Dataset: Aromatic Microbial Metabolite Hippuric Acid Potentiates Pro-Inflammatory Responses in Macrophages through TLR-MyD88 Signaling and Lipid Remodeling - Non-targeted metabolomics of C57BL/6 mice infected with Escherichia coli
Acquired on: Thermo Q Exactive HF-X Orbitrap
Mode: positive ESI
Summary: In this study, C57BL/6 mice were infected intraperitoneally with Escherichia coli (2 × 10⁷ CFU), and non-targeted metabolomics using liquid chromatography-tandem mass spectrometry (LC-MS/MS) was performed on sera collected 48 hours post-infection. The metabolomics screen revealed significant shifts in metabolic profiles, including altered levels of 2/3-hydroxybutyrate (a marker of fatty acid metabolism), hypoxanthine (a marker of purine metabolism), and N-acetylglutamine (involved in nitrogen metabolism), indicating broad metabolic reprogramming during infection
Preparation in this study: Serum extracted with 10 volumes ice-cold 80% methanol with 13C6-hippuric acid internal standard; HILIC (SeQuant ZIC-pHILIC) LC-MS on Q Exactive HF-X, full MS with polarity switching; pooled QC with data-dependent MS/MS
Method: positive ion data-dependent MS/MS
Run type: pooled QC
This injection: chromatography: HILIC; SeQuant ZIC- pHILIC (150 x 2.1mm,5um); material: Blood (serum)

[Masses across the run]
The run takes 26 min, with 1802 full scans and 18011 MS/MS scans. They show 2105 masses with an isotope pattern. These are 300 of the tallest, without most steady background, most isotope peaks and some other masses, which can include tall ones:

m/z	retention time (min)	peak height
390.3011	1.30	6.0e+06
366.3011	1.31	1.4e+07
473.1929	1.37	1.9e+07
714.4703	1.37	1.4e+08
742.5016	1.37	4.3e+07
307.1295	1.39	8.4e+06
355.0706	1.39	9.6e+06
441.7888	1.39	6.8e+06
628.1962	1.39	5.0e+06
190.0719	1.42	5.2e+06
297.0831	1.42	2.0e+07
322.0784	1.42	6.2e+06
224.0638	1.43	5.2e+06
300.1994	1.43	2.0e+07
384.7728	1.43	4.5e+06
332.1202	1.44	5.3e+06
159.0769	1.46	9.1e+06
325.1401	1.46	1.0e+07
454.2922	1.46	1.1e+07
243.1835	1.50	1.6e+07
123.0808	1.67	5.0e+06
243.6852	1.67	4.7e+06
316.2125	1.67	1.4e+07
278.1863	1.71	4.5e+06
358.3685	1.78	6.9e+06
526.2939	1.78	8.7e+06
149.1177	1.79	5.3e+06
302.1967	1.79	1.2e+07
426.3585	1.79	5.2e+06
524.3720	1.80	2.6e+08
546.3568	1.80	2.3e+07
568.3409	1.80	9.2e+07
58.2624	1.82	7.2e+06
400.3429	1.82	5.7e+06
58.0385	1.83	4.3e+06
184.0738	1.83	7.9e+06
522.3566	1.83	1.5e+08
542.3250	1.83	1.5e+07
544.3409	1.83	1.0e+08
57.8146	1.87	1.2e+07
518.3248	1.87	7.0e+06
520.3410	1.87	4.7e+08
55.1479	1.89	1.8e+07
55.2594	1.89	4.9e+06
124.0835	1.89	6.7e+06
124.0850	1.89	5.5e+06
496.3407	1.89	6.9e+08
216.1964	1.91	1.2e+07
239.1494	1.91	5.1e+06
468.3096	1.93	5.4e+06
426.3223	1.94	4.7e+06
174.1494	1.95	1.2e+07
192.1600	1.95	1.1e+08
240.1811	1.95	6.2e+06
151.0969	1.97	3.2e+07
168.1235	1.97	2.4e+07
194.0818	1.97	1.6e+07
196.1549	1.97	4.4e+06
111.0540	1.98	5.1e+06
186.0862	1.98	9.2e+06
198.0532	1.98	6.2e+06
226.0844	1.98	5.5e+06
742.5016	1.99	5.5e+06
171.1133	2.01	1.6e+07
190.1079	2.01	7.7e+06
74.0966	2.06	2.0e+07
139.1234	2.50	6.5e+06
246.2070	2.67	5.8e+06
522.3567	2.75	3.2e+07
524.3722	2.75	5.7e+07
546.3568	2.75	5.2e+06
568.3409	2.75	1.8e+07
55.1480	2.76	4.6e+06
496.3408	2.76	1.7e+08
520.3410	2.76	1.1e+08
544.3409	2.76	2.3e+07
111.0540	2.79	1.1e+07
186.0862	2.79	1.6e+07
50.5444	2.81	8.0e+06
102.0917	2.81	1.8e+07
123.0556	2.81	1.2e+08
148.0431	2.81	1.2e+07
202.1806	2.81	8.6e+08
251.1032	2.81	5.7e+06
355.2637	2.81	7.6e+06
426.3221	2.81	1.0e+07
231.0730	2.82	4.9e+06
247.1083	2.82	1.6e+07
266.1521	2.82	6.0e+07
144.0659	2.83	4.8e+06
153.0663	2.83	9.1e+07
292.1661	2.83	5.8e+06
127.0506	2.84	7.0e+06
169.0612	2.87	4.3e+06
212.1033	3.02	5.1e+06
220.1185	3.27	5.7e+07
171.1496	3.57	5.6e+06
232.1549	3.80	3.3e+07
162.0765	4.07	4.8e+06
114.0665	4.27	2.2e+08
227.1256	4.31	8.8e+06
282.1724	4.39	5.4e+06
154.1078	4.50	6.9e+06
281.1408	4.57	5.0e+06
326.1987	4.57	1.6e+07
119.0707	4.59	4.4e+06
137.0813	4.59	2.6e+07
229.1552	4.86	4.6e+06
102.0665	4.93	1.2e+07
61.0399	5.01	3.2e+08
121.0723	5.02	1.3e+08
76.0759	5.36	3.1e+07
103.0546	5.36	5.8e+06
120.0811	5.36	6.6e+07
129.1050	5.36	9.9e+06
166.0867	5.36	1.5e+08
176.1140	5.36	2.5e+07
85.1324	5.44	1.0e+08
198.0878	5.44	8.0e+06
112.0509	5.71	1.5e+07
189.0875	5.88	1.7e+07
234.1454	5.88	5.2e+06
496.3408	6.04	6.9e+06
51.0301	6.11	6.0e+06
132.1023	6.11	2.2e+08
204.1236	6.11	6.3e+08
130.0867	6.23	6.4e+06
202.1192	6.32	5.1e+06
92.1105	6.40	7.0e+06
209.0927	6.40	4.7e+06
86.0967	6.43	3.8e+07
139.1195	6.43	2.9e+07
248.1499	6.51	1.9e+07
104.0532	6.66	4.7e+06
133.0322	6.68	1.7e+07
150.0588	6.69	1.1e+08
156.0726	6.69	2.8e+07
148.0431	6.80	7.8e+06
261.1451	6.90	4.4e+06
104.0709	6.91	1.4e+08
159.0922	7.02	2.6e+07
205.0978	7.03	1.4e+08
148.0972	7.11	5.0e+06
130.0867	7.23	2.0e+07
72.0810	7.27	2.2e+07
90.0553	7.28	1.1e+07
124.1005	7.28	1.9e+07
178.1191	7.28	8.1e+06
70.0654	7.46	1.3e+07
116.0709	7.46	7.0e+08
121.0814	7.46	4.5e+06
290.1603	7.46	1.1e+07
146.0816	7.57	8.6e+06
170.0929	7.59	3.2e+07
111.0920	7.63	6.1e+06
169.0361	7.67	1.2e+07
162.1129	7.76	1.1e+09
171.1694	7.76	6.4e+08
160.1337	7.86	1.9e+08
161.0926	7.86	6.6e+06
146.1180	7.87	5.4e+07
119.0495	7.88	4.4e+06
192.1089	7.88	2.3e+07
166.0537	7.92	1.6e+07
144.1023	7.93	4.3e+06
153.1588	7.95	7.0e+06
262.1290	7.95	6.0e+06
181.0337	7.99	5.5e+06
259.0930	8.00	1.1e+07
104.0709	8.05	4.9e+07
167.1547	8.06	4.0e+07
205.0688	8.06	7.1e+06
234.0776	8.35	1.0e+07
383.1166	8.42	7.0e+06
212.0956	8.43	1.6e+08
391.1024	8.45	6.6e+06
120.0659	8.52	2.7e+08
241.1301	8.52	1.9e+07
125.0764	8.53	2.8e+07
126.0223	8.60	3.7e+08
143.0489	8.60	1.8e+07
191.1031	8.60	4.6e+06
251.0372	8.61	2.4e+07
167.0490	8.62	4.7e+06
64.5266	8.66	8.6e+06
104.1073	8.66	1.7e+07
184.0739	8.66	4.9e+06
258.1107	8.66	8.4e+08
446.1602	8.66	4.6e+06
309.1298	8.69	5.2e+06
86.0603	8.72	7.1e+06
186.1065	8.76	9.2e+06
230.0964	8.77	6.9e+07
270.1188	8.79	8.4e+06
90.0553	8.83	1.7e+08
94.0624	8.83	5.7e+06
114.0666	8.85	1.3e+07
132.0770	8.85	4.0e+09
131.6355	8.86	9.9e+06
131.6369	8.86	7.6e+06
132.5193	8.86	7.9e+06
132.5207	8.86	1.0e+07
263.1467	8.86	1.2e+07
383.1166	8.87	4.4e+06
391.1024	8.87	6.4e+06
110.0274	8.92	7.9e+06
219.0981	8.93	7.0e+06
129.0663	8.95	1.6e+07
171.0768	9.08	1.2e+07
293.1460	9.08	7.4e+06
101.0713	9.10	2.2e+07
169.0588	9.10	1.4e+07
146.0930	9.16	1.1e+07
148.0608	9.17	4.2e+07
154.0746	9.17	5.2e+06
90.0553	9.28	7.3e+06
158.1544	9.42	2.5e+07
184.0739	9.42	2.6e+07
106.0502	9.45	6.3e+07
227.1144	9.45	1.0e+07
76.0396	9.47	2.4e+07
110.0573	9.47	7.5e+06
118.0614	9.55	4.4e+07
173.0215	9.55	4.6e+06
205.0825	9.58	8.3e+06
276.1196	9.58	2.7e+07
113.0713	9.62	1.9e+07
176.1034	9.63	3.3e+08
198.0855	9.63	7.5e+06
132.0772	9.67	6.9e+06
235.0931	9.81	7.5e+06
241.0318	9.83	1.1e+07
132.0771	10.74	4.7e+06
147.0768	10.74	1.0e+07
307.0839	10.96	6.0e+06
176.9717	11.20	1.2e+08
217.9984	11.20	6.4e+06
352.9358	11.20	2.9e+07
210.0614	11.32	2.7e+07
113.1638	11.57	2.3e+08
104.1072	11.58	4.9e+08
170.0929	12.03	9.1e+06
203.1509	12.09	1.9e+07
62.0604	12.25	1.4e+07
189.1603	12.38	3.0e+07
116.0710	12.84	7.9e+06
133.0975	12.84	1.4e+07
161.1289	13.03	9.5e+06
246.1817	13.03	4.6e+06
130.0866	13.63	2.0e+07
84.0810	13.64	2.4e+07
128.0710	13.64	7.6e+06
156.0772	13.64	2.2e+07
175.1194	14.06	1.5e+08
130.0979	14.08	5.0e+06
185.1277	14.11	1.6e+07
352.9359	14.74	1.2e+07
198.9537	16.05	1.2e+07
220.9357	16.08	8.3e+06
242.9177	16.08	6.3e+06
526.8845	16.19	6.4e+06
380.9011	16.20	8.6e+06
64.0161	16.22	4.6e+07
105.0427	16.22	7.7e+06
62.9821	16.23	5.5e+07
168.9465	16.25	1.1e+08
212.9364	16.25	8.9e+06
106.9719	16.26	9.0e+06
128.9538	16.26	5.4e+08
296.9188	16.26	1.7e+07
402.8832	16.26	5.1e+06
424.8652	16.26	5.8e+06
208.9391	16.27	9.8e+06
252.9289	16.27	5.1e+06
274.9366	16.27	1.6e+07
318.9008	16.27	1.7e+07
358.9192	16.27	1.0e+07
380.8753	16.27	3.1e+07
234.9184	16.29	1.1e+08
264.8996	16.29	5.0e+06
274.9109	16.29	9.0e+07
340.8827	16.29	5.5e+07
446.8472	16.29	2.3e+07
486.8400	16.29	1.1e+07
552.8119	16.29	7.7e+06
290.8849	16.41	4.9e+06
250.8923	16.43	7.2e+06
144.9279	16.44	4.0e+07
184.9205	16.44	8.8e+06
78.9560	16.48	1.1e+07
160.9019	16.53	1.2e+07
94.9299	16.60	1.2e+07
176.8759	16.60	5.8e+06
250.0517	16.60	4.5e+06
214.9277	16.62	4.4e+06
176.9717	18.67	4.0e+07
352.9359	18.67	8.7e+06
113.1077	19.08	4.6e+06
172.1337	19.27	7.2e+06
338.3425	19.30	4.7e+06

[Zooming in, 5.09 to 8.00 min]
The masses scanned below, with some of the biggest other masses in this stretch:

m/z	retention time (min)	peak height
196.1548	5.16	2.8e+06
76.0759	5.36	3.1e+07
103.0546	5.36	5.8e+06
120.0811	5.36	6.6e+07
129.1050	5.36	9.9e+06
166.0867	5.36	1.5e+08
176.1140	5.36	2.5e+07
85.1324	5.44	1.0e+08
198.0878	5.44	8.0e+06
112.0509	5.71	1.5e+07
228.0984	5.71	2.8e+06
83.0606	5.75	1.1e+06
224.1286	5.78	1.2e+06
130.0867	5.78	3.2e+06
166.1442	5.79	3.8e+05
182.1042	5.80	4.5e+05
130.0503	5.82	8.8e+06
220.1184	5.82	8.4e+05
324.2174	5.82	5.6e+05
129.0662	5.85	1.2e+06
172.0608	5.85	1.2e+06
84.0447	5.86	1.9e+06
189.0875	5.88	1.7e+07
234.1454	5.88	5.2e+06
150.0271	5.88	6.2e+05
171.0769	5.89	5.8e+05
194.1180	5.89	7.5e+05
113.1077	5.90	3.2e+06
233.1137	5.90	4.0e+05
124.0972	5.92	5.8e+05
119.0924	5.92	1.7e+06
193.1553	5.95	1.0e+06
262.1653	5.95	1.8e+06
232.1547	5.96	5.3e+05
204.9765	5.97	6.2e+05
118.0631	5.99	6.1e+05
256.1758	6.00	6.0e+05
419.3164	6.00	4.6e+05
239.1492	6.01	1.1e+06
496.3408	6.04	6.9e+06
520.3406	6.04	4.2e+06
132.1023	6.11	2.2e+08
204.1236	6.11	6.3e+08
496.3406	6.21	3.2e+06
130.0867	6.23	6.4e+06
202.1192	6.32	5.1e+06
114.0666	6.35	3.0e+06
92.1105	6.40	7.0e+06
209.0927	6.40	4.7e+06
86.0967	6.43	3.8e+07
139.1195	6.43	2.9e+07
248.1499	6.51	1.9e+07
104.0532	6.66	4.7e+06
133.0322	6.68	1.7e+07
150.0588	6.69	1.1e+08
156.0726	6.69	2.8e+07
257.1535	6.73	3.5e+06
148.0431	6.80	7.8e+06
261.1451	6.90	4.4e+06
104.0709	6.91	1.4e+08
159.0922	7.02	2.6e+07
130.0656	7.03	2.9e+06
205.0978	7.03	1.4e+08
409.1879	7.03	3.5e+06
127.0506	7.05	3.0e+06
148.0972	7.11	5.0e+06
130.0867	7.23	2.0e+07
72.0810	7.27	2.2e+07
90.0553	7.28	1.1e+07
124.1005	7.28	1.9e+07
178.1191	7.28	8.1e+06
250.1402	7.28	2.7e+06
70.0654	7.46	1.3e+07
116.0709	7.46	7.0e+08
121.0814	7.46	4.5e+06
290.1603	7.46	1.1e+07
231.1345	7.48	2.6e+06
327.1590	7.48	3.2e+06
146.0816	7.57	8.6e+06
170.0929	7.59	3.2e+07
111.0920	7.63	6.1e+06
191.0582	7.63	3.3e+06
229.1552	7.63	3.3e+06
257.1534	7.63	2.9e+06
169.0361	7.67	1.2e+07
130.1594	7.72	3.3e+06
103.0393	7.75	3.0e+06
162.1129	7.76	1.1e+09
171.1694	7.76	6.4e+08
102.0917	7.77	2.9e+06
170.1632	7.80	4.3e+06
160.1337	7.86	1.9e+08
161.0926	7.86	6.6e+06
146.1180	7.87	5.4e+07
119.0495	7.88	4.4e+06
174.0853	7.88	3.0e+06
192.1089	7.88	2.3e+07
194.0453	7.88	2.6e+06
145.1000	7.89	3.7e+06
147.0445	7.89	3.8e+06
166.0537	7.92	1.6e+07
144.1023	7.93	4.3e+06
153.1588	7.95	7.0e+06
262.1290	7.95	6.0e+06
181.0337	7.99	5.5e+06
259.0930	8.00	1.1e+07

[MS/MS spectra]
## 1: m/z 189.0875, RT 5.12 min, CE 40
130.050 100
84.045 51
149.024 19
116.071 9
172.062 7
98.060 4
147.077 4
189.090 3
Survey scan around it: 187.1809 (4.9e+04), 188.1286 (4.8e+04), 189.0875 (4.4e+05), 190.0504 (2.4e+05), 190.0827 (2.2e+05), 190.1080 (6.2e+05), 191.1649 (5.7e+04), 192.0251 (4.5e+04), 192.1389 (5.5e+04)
Putatively Aceglutamide (C7H12N2O4, [M+H]+): C(CCC(N)=O)(NC(C)=O)C(=O)O.
Peak formulas, by exact mass: 84.045 = C4H6NO+ | 130.050 = C5H8NO3+ (C2H5NO lost) | 147.077 = C5H11N2O3+ (C2H2O lost)

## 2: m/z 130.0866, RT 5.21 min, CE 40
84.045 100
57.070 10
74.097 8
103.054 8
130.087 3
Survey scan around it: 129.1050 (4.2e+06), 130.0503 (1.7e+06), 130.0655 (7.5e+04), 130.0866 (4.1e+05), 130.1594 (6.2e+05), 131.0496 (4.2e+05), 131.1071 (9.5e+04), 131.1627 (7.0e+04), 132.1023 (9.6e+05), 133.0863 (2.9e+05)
Likely formula C6H11NO2 ([M+H]+, ion C6H12NO2+). Class: Carboxylic acids and derivatives. The spectrum may be mixed.
Candidates for C6H11NO2 [M+H]+, with the chance of each: Pipecolic acid, O=C(O)C1CCCCN1: 31% | other: 69%
Peak formulas, by exact mass: 57.070 = C4H9+ (C2H3NO2 lost) | 74.097 = C4H12N+ (C2O2 lost) | 84.045 = C4H6NO+ (C2H6O lost) | 130.087 = C6H12NO2+ precursor

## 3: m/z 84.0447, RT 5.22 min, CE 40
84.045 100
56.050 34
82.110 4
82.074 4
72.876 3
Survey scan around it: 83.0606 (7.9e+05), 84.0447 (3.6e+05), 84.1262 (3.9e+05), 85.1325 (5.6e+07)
Appears at about the same time as scan 1, which has this ion among its fragments, so it may be a piece formed before the scan. Going by this scan only: Likely formula C4H5NO ([M+H]+, ion C4H6NO+). The spectrum may be mixed.
Peak formulas, by exact mass: 56.050 = C3H6N+ (CO lost) | 84.045 = C4H6NO+ precursor

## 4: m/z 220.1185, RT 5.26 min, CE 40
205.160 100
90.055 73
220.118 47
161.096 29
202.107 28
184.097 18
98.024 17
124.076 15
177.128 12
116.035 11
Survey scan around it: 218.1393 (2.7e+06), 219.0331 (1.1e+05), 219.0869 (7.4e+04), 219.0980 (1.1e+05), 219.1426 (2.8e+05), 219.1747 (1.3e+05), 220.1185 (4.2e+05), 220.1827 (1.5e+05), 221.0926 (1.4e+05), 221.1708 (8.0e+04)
[M+H]+ of C9H17NO5, probably pantothenic acid, CC(C)(CO)C(O)C(=O)NCCC(=O)O.
Candidates for C9H17NO5 [M+H]+, with the chance of each: pantothenic acid, CC(C)(CO)C(O)C(=O)NCCC(=O)O: 72% | CC(C)(CO)C(O)C(=O)OCCC(N)=O: 5% | other: 23%
Peak formulas, by exact mass: 90.055 = C3H8NO2+ | 98.024 = C4H4NO2+ | 116.035 = C4H6NO3+ (*C(=O)NCCC(=O)O) | 124.076 = C7H10NO+ | 184.097 = C9H14NO3+ (2 H2O lost) | 202.107 = C9H16NO4+ (H2O lost) | 220.118 = C9H18NO5+ precursor

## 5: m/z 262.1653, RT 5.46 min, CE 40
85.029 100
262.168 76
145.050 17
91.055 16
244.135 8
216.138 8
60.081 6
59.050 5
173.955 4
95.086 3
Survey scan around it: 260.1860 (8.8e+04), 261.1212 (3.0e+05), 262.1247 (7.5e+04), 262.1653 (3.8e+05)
Level 3: CAR 5:0;O | C12H23NO5 | [M+H]+. Only the carbons, unsaturation and extra oxygens of the chain are known.
Peak formulas, by exact mass: 59.050 = C3H7O+ | 60.081 = C3H10N+ | 85.029 = C4H5O2+ | 91.055 = C7H7+ | 145.050 = C6H9O4+ | 262.168 = C12H24NO5+ precursor

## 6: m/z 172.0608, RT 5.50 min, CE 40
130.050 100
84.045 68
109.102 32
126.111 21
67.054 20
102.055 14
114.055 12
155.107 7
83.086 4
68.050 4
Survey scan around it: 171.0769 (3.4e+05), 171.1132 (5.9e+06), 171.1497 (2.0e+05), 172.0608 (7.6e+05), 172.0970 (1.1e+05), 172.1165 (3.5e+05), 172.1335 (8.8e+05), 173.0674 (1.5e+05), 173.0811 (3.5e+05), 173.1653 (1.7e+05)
This mass peaks at the same time as that of scan 1, and the two masses fit one molecule, C7H12N2O4, as [M+H]+ there and [M+H-NH3]+ here. The ion is then C7H10NO4+.
Peak formulas, by exact mass: 67.054 = C5H7+ | 84.045 = C4H6NO+ (C3H4O3 lost) | 102.055 = C4H8NO2+ (C3H2O2 lost) | 114.055 = C5H8NO2+ (C2H2O2 lost) | 130.050 = C5H8NO3+ (C2H2O lost)

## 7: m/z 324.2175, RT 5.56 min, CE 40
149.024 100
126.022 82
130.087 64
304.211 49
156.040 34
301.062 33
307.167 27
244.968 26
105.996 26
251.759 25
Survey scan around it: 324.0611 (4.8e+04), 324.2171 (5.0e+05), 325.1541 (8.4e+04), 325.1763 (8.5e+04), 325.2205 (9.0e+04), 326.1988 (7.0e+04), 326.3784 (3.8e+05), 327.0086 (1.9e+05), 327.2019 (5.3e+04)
Ion formula probably C18H30NO4+. Some main peaks are unassigned, so the spectrum may be mixed.

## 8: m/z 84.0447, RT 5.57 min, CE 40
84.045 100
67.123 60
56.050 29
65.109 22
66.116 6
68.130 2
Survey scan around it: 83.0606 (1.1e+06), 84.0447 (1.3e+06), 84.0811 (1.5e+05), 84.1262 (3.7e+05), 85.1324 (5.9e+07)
This mass peaks at the same time as that of scan 1, which has this ion among its fragments, so it may be a piece broken off in the ion source. From this scan alone: Composition C4H6NO+; not identified further. Possibly formed in the source.

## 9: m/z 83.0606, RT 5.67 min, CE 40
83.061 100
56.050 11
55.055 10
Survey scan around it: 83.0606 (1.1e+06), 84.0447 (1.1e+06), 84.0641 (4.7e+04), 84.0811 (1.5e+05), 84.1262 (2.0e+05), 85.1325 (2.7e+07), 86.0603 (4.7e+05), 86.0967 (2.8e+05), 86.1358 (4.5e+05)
Likely formula C4H6N2 ([M+H]+, ion C4H7N2+).
Candidates for C4H6N2 [M+H]+, with the chance of each: Fomepizole, Cc1cn[nH]c1: 19% | 4-methylimidazole, Cc1cnc[nH]1: 5% | N-methylpyrazole, Cn1cccn1: 4% | 5-methyl-1H-pyrazole, Cc1ccn[nH]1: 3% | 1-Methylimidazole, Cn1ccnc1: 3% | other: 66%
Peak formulas, by exact mass: 56.050 = C3H6N+ (HCN lost) | 83.061 = C4H7N2+ precursor

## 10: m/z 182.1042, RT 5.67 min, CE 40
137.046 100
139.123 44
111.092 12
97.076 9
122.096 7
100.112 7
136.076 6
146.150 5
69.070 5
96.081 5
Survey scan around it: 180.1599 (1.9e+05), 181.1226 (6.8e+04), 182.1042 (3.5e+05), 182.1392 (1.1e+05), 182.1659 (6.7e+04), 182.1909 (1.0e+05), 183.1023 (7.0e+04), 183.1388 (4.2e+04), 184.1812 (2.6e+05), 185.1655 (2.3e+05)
Likely formula C7H11N5O ([M+H]+, ion C7H12N5O+).
Peak formulas, by exact mass: 97.076 = C5H9N2+ (C2H3N3O lost) | 111.092 = C6H11N2+ (CHN3O lost) | 137.046 = C5H5N4O+ (C2H7N lost)

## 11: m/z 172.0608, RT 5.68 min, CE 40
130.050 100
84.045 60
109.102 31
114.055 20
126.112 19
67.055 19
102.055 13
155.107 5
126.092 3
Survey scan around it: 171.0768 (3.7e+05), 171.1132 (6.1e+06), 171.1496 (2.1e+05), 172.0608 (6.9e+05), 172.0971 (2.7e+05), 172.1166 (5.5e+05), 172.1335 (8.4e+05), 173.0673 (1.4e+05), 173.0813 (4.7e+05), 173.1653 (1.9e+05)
This mass peaks at the same time as that of scan 1, and the two masses fit one molecule, C7H12N2O4, as [M+H]+ there and [M+H-NH3]+ here. That would make the ion C7H10NO4+.
Peak formulas, by exact mass: 67.055 = C5H7+ | 84.045 = C4H6NO+ (C3H4O3 lost) | 102.055 = C4H8NO2+ (C3H2O2 lost) | 114.055 = C5H8NO2+ (C2H2O2 lost) | 130.050 = C5H8NO3+ (C2H2O lost)

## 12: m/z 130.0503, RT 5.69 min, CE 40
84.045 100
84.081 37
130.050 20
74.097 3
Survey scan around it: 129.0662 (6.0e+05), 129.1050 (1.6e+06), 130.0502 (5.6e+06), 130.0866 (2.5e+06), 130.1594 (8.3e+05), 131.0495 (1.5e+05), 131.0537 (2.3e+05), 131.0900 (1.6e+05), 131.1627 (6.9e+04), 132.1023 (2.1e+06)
This mass peaks at the same time as that of scan 1, which has this ion among its fragments, so it may be a piece broken off in the ion source. From this scan alone: Composition C5H8NO3+; not identified further. Possibly formed in the source.
Peak formulas, by exact mass: 84.045 = C4H6NO+ (CH2O2 lost) | 130.050 = C5H8NO3+ precursor

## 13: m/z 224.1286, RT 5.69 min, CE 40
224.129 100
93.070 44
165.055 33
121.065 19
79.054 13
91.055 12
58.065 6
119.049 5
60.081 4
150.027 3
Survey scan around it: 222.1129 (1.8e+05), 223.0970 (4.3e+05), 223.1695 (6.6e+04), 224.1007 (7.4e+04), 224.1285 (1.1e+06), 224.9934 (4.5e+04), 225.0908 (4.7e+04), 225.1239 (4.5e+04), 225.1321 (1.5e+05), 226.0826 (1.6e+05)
Composition C12H18NO3+; not identified further.
Candidates for C12H18NO3 [M]+, with the chance of each: tyrosine betaine, C[N+](C)(C)C(Cc1ccc(O)cc1)C(=O)O: 10% | C[N+](C)(C)CC(OC(=O)O)c1ccccc1 (in silico): 5% | other: 85%
Peak formulas, by exact mass: 58.065 = C3H8N+ | 60.081 = C3H10N+ | 79.054 = C6H7+ | 91.055 = C7H7+ | 93.070 = C7H9+ | 119.049 = C8H7O+ | 121.065 = C8H9O+ | 165.055 = C9H9O3+ (C3H9N lost) | 224.129 = C12H18NO3+ precursor

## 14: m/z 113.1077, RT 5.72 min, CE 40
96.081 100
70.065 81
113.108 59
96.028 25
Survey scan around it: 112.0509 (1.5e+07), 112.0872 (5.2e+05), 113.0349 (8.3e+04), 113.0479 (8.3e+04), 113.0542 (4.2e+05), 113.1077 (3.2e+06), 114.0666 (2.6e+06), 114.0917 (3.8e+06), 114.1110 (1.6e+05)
Likely formula C6H12N2 ([M+H]+, ion C6H13N2+).
Peak formulas, by exact mass: 70.065 = C4H8N+ (C2H5N lost) | 96.081 = C6H10N+ (NH3 lost) | 113.108 = C6H13N2+ precursor

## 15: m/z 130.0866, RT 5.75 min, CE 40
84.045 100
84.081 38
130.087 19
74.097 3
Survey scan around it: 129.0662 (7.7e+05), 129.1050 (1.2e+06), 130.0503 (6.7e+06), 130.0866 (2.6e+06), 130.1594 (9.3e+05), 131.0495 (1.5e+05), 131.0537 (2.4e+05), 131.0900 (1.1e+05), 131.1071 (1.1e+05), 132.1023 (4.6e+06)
Likely formula C6H11NO2 ([M+H]+, ion C6H12NO2+). Class: Carboxylic acids and derivatives.
Candidates for C6H11NO2 [M+H]+, with the chance of each: Pipecolic acid, O=C(O)C1CCCCN1: 32% | other: 68%
Peak formulas, by exact mass: 84.045 = C4H6NO+ (C2H6O lost) | 84.081 = C5H10N+ (CH2O2 lost) | 130.087 = C6H12NO2+ precursor

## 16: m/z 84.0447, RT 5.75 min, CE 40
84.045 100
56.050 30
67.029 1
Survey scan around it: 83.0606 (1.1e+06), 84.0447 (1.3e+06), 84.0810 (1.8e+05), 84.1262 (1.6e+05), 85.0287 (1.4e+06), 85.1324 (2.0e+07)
This mass peaks at the same time as that of scan 1, whose fragments include this mass, so it may be a piece broken off in the ion source. Without that clue: Composition C4H6NO+; not identified further. Possibly formed in the source.
Peak formulas, by exact mass: 56.050 = C3H6N+ (CO lost) | 84.045 = C4H6NO+ precursor

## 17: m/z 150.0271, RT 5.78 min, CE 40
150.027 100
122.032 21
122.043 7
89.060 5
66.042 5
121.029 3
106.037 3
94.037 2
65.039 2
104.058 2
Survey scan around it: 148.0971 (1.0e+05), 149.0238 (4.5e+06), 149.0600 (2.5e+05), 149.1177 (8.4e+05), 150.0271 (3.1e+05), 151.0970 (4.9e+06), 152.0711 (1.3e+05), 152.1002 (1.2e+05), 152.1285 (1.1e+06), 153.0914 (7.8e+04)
Mass differences fit CO to 122.032, CO2 to 106.037.

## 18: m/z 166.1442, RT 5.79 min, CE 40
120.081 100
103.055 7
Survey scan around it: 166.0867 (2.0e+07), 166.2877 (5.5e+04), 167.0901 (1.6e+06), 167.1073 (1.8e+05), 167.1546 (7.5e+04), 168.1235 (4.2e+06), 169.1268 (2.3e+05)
No confident match or formula. The spectrum may be mixed.

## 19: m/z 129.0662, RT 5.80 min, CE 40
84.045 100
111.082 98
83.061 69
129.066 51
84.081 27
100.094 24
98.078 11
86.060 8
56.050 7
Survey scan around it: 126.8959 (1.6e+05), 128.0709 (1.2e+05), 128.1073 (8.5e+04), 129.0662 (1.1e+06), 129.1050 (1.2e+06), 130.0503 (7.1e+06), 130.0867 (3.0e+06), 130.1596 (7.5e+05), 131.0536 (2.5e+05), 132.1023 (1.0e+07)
Composition C5H9N2O2+; not identified further. Class: Carboxylic acids and derivatives.
Peak formulas, by exact mass: 56.050 = C3H6N+ (C2H3NO2 lost) | 83.061 = C4H7N2+ (CH2O2 lost) | 84.045 = C4H6NO+ (CH3NO lost) | 86.060 = C4H8NO+ (HNCO lost) | 129.066 = C5H9N2O2+ precursor

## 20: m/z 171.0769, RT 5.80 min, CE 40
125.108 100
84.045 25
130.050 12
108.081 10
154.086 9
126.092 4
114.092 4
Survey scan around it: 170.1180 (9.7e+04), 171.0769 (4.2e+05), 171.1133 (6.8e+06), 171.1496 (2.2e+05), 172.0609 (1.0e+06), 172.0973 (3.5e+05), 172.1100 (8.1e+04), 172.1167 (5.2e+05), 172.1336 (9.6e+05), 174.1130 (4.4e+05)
Ion formula probably C7H11N2O3+. The spectrum may be mixed.

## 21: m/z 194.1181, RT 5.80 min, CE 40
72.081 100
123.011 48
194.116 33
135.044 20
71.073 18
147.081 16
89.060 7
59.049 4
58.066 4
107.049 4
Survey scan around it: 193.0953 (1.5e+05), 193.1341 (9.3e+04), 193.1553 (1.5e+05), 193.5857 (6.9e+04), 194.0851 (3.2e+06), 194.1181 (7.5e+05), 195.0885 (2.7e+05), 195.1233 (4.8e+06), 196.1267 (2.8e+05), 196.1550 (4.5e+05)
Small ions: 89.060 C4H9O2+, 72.081 C4H10N+. The spectrum may be mixed.

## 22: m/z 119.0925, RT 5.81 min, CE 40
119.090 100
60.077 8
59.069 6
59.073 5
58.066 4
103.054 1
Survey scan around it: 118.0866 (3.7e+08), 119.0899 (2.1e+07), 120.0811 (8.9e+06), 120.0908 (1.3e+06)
Small ions: 58.066 C3H8N+.

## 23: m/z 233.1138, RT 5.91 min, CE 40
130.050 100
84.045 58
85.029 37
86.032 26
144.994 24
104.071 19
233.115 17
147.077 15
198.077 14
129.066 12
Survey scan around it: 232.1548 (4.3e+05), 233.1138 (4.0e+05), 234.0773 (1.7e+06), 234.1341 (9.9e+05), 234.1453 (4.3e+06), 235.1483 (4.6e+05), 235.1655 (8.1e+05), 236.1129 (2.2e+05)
Likely formula C9H16N2O5 ([M+H]+, ion C9H17N2O5+). Class: Carboxylic acids and derivatives.
Candidates for C9H16N2O5 [M+H]+, with the chance of each: 3-hydroxybutyroyl glutamine, CC(O)CC(=O)NC(CCC(N)=O)C(=O)O (in silico): 11% | other: 89%
Peak formulas, by exact mass: 84.045 = C4H6NO+ | 85.029 = C4H5O2+ | 104.071 = C4H10NO2+ | 129.066 = C5H9N2O2+ | 130.050 = C5H8NO3+ | 147.077 = C5H11N2O3+ (C4H6O2 lost) | 198.077 = C9H12NO4+ (H2O + NH3 lost) | 233.115 = C9H17N2O5+ precursor

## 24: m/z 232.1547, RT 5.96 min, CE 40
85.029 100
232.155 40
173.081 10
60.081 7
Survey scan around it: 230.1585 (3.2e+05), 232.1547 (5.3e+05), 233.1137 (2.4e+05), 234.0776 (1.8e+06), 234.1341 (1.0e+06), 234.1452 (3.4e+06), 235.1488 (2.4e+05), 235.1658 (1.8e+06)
CAR 4:0, C11H22NO4, [M]+ (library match).
Peak formulas, by exact mass: 60.081 = C3H10N+ | 85.029 = C4H5O2+ | 173.081 = C8H13O4+ (C3H9N lost) | 232.155 = C11H22NO4+ precursor

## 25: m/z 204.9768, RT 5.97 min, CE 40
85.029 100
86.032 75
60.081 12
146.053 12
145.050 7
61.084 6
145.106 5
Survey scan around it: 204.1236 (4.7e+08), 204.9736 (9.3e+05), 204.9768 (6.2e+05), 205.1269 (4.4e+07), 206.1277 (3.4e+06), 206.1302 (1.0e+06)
No annotation. The spectrum may be mixed.

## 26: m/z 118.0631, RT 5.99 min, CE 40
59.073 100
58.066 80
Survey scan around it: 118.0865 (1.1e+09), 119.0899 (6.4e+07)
Composition C6H9NNa+; not identified further. This ion alone may not settle the call. The spectrum may be mixed.

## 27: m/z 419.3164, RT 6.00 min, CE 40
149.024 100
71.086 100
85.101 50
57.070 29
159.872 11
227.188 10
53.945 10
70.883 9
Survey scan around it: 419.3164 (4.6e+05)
Likely formula C26H42O4 ([M+H]+, ion C26H43O4+). Class: Benzene and substituted derivatives.
Peak formulas, by exact mass: 57.070 = C4H9+ | 71.086 = C5H11+ | 85.101 = C6H13+ | 149.024 = C8H5O3+

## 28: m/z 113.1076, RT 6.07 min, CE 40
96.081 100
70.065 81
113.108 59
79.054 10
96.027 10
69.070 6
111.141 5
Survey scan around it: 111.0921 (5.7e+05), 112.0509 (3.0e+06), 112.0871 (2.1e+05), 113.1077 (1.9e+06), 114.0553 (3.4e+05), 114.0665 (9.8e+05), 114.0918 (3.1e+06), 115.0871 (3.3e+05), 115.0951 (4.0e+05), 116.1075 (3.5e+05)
Composition C6H13N2+; not identified further.
Peak formulas, by exact mass: 69.070 = C5H9+ (CH4N2 lost) | 70.065 = C4H8N+ (C2H5N lost) | 96.081 = C6H10N+ (NH3 lost) | 113.108 = C6H13N2+ precursor

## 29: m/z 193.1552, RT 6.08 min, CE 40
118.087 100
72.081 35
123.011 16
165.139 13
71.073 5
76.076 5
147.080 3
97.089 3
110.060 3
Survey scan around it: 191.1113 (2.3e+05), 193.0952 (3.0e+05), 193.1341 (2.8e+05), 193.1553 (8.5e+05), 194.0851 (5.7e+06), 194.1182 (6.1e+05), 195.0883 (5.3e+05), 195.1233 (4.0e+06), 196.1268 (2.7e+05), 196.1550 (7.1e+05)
Composition C8H21N2O3+; not identified further. This ion alone may not settle the call.
Peak formulas, by exact mass: 72.081 = C4H10N+ | 76.076 = C3H10NO+ | 118.087 = C5H12NO2+ (C3H9NO lost)

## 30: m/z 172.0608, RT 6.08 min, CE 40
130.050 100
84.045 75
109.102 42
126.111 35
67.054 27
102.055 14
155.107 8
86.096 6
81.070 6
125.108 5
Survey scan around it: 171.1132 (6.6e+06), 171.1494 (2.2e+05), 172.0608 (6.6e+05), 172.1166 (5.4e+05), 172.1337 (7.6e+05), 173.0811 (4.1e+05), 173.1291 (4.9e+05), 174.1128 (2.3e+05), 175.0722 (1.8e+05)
This mass peaks at the same time as that of scan 1, and the two masses fit one molecule, C7H12N2O4, as [M+H]+ there and [M+H-NH3]+ here. The ion is then C7H10NO4+.
Candidates for C7H11NO5 [M+H-H2O]+, with the chance of each: N-acetyl-dl-glutamic acid, CC(=O)NC(CCC(=O)O)C(=O)O: 14% | other: 86%
Peak formulas, by exact mass: 67.054 = C5H7+ | 81.070 = C6H9+ (CHNO4 lost) | 84.045 = C4H6NO+ (C3H4O3 lost) | 102.055 = C4H8NO2+ (C3H2O2 lost) | 130.050 = C5H8NO3+ (C2H2O lost)

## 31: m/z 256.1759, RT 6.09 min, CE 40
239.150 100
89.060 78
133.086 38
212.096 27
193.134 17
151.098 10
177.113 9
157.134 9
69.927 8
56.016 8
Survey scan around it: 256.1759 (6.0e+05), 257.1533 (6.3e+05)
[M+NH4]+ of C10H22O6; probably pentaethylene glycol, OCCOCCOCCOCCOCCO or a near isomer. Class: Organooxygen compounds.
Candidates for C10H22O6 [M+NH4]+, with the chance of each: pentaethylene glycol, OCCOCCOCCOCCOCCO: 44% | other: 56%
Peak formulas, by exact mass: 89.060 = C4H9O2+ | 133.086 = C6H13O3+ | 151.098 = C6H15O4+ | 177.113 = C8H17O4+ | 239.150 = C10H23O6+ (NH3 lost)

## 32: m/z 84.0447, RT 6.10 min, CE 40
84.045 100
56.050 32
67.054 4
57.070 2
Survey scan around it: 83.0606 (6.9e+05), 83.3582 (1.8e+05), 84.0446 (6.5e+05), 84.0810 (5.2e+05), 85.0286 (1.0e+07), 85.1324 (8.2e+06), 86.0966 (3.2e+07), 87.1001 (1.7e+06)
This mass peaks at the same time as that of scan 1, which has this ion among its fragments, so it may be a piece formed before the scan. Going by this scan only: Likely formula C4H5NO ([M+H]+, ion C4H6NO+).
Peak formulas, by exact mass: 56.050 = C3H6N+ (CO lost) | 84.045 = C4H6NO+ precursor

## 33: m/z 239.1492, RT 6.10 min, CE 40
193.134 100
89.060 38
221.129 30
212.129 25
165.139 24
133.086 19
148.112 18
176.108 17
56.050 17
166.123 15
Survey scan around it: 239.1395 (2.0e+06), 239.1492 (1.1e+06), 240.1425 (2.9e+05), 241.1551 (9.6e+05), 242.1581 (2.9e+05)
Ion formula probably C10H23O6+. This scan alone may not settle the call. The spectrum may be mixed.

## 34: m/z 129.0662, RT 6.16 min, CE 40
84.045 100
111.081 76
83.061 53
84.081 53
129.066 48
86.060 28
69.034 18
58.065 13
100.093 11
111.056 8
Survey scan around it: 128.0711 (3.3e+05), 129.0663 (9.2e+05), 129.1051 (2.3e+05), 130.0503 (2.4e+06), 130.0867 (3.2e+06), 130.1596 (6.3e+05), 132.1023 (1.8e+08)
Composition C5H9N2O2+; not identified further. Class: Carboxylic acids and derivatives.
Peak formulas, by exact mass: 58.065 = C3H8N+ (C2HNO2 lost) | 69.034 = C4H5O+ (CH4N2O lost) | 83.061 = C4H7N2+ (CH2O2 lost) | 84.045 = C4H6NO+ (CH3NO lost) | 86.060 = C4H8NO+ (HNCO lost) | 111.056 = C5H7N2O+ (H2O lost) | 129.066 = C5H9N2O2+ precursor

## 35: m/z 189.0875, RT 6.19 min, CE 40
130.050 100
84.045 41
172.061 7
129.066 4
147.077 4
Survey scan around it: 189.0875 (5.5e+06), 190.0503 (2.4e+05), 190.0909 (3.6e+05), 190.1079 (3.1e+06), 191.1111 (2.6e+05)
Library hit: Aceglutamide; C7H12N2O4; [M+H]+; CC(=O)NC(CCC(N)=O)C(=O)O. Belongs to Organic acids and derivatives / Carboxylic acids and derivatives.
Peak formulas, by exact mass: 84.045 = C4H6NO+ | 129.066 = C5H9N2O2+ (C2H4O2 lost) | 130.050 = C5H8NO3+ (C2H5NO lost) | 147.077 = C5H11N2O3+ (C2H2O lost) | 172.061 = C7H10NO4+ (NH3 lost)

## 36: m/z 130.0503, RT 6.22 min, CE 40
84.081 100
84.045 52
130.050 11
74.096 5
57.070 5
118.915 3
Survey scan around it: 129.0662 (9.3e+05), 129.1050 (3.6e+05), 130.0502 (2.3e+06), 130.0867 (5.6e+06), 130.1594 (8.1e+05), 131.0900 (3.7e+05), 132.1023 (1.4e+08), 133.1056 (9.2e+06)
This mass peaks at the same time as that of scan 1, which has this ion among its fragments, so it may be a piece formed before the scan. From this scan alone: Composition C5H8NO3+; not identified further. Possibly formed in the source. The spectrum may be mixed.

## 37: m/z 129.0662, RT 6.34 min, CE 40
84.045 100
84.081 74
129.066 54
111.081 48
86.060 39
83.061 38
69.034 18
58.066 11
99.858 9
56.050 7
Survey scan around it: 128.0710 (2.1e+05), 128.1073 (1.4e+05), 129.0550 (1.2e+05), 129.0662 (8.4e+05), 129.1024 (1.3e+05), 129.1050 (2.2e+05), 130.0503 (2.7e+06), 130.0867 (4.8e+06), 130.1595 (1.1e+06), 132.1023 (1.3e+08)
Composition C5H9N2O2+; not identified further.
Peak formulas, by exact mass: 56.050 = C3H6N+ (C2H3NO2 lost) | 58.066 = C3H8N+ (C2HNO2 lost) | 69.034 = C4H5O+ (CH4N2O lost) | 83.061 = C4H7N2+ (CH2O2 lost) | 84.045 = C4H6NO+ (CH3NO lost) | 86.060 = C4H8NO+ (HNCO lost) | 129.066 = C5H9N2O2+ precursor

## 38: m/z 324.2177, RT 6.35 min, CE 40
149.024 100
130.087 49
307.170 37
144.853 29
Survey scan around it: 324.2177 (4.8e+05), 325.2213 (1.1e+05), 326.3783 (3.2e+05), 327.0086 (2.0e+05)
Composition C18H30NO4+; not identified further.
Peak formulas, by exact mass: 149.024 = C8H5O3+

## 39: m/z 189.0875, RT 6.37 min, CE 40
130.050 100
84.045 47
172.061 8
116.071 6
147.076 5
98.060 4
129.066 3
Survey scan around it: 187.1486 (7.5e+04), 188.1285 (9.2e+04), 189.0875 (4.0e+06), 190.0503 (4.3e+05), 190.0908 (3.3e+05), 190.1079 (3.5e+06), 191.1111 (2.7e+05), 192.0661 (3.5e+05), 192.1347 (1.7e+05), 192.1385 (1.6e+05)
Putatively Aceglutamide (C7H12N2O4, [M+H]+): C(=O)(O)C(CCC(N)=O)NC(C)=O.
Peak formulas, by exact mass: 84.045 = C4H6NO+ | 129.066 = C5H9N2O2+ (C2H4O2 lost) | 130.050 = C5H8NO3+ (C2H5NO lost) | 147.076 = C5H11N2O3+ (C2H2O lost) | 172.061 = C7H10NO4+ (NH3 lost)

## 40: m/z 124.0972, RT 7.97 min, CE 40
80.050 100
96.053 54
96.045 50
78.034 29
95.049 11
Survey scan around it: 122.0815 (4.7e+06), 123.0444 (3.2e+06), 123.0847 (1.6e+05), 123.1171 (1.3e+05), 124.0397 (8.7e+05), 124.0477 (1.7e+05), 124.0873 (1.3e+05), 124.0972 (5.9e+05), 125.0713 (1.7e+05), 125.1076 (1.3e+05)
Not annotated. The spectrum may be mixed.

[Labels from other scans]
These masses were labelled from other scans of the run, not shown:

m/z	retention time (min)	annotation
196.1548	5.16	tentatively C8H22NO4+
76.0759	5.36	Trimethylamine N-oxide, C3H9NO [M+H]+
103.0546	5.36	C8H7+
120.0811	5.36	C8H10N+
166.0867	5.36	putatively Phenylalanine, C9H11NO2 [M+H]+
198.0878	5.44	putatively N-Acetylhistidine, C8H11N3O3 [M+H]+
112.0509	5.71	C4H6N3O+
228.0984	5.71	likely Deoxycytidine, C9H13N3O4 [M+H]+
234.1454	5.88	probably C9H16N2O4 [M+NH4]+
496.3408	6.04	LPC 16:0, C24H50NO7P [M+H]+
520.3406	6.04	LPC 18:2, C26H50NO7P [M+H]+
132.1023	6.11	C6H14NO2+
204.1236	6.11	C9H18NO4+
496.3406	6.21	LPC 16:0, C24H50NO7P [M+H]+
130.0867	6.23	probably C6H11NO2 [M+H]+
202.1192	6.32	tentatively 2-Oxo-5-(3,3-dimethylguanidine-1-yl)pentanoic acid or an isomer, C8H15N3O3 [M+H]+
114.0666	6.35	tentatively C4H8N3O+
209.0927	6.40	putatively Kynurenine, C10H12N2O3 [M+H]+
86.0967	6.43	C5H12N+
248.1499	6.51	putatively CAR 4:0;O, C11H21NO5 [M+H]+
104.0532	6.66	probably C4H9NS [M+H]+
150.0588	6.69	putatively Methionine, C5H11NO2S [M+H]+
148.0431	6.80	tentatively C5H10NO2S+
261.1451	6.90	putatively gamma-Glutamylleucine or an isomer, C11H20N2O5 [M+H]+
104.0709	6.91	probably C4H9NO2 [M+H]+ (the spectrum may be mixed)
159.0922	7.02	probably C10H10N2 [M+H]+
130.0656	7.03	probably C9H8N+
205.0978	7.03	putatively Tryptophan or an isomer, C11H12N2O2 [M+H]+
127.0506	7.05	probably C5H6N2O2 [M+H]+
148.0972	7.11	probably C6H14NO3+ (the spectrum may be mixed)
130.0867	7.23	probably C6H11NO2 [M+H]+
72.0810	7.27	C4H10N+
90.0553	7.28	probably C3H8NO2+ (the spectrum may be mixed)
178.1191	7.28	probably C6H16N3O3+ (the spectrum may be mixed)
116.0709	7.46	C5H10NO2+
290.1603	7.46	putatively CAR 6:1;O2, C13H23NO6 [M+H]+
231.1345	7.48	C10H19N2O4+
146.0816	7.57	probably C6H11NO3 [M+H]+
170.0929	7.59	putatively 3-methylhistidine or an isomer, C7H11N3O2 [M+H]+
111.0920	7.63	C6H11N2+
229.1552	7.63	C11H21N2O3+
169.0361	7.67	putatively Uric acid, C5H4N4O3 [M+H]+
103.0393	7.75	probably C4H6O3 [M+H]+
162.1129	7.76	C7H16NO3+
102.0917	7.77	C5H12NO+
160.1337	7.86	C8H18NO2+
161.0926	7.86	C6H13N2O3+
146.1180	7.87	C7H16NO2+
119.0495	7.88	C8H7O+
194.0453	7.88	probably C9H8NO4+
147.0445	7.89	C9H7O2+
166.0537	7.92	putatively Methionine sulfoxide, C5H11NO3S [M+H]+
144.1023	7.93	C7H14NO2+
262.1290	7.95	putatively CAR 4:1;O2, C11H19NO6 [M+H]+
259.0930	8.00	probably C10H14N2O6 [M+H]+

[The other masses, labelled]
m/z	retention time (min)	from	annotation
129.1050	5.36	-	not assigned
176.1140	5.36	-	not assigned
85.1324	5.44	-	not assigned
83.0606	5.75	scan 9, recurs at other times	probably C4H6N2 [M+H]+ (perhaps background, or a peak's tail)
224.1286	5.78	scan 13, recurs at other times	C12H18NO3+ (perhaps background, or a peak's tail)
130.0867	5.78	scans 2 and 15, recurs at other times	probably C6H11NO2 [M+H]+ (the spectrum may be mixed) (perhaps background, or a peak's tail)
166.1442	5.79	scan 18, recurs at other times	not assigned (perhaps background, or a peak's tail)
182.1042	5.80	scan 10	probably C7H11N5O [M+H]+
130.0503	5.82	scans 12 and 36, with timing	C5H8NO3+, probably an in-source fragment of the molecule that gives 189.0875 (putatively Aceglutamide)
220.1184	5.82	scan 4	likely pantothenic acid, C9H17NO5 [M+H]+
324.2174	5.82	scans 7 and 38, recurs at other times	tentatively C18H30NO4+ (the spectrum may be mixed) (perhaps background, or a peak's tail)
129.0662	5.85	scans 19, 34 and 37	C5H9N2O2+
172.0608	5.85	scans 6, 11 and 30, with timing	probably [M+H-NH3]+ of the molecule that gives 189.0875 (putatively Aceglutamide)
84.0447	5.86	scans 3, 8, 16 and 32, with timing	C4H6NO+, probably an in-source fragment of the molecule that gives 189.0875 (putatively Aceglutamide)
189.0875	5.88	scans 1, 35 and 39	putatively Aceglutamide, C7H12N2O4 [M+H]+
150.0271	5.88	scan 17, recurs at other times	not assigned (perhaps background, or a peak's tail)
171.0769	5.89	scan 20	tentatively C7H11N2O3+ (the spectrum may be mixed)
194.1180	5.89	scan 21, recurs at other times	not assigned (perhaps background, or a peak's tail)
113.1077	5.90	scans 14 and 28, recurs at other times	probably C6H12N2 [M+H]+ (perhaps background, or a peak's tail)
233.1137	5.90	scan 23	probably C9H16N2O5 [M+H]+
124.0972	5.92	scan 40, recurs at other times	not assigned (perhaps background, or a peak's tail)
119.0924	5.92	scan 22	not assigned
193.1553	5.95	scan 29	probably C8H21N2O3+
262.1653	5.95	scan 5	CAR 5:0;O, C12H23NO5 [M+H]+
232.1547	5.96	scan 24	putatively CAR 4:0, C11H22NO4 [M]+
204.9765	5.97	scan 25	not assigned
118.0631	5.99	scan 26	probably C6H9NNa+ (the spectrum may be mixed)
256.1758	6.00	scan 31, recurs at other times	likely pentaethylene glycol or an isomer, C10H22O6 [M+NH4]+, usually a lab contaminant (perhaps background, or a peak's tail)
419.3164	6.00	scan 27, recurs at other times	probably C26H42O4 [M+H]+ (perhaps background, or a peak's tail)
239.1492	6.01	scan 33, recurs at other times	tentatively C10H23O6+ (the spectrum may be mixed) (perhaps background, or a peak's tail)
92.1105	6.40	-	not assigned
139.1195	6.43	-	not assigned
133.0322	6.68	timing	probably [M+H-NH3]+ of the molecule that gives 150.0588 (putatively Methionine)
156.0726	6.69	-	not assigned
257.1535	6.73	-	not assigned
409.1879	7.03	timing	probably [2M+H]+ of the molecule that gives 205.0978 (putatively Tryptophan or an isomer)
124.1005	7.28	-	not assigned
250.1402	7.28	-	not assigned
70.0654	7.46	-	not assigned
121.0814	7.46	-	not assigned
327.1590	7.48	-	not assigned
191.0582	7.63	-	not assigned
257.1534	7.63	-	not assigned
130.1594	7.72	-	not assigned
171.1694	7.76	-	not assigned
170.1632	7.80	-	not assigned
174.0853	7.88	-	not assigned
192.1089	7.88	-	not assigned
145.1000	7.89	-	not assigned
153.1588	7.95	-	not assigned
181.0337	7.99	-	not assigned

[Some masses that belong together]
- At 5.88 min, 4 masses probably come from one molecule, putatively Aceglutamide (C7H12N2O4): 189.0875 [M+H]+, 172.0608 [M+H-NH3]+, 84.0447 fragment and 130.0503 fragment.
- At 6.69 min, 2 masses probably come from one molecule, putatively Methionine (C5H11NO2S): 150.0588 [M+H]+ and 133.0322 [M+H-NH3]+.
- At 7.03 min, 2 masses probably come from one molecule, putatively Tryptophan or an isomer (C11H12N2O2): 205.0978 [M+H]+ and 409.1879 [2M+H]+.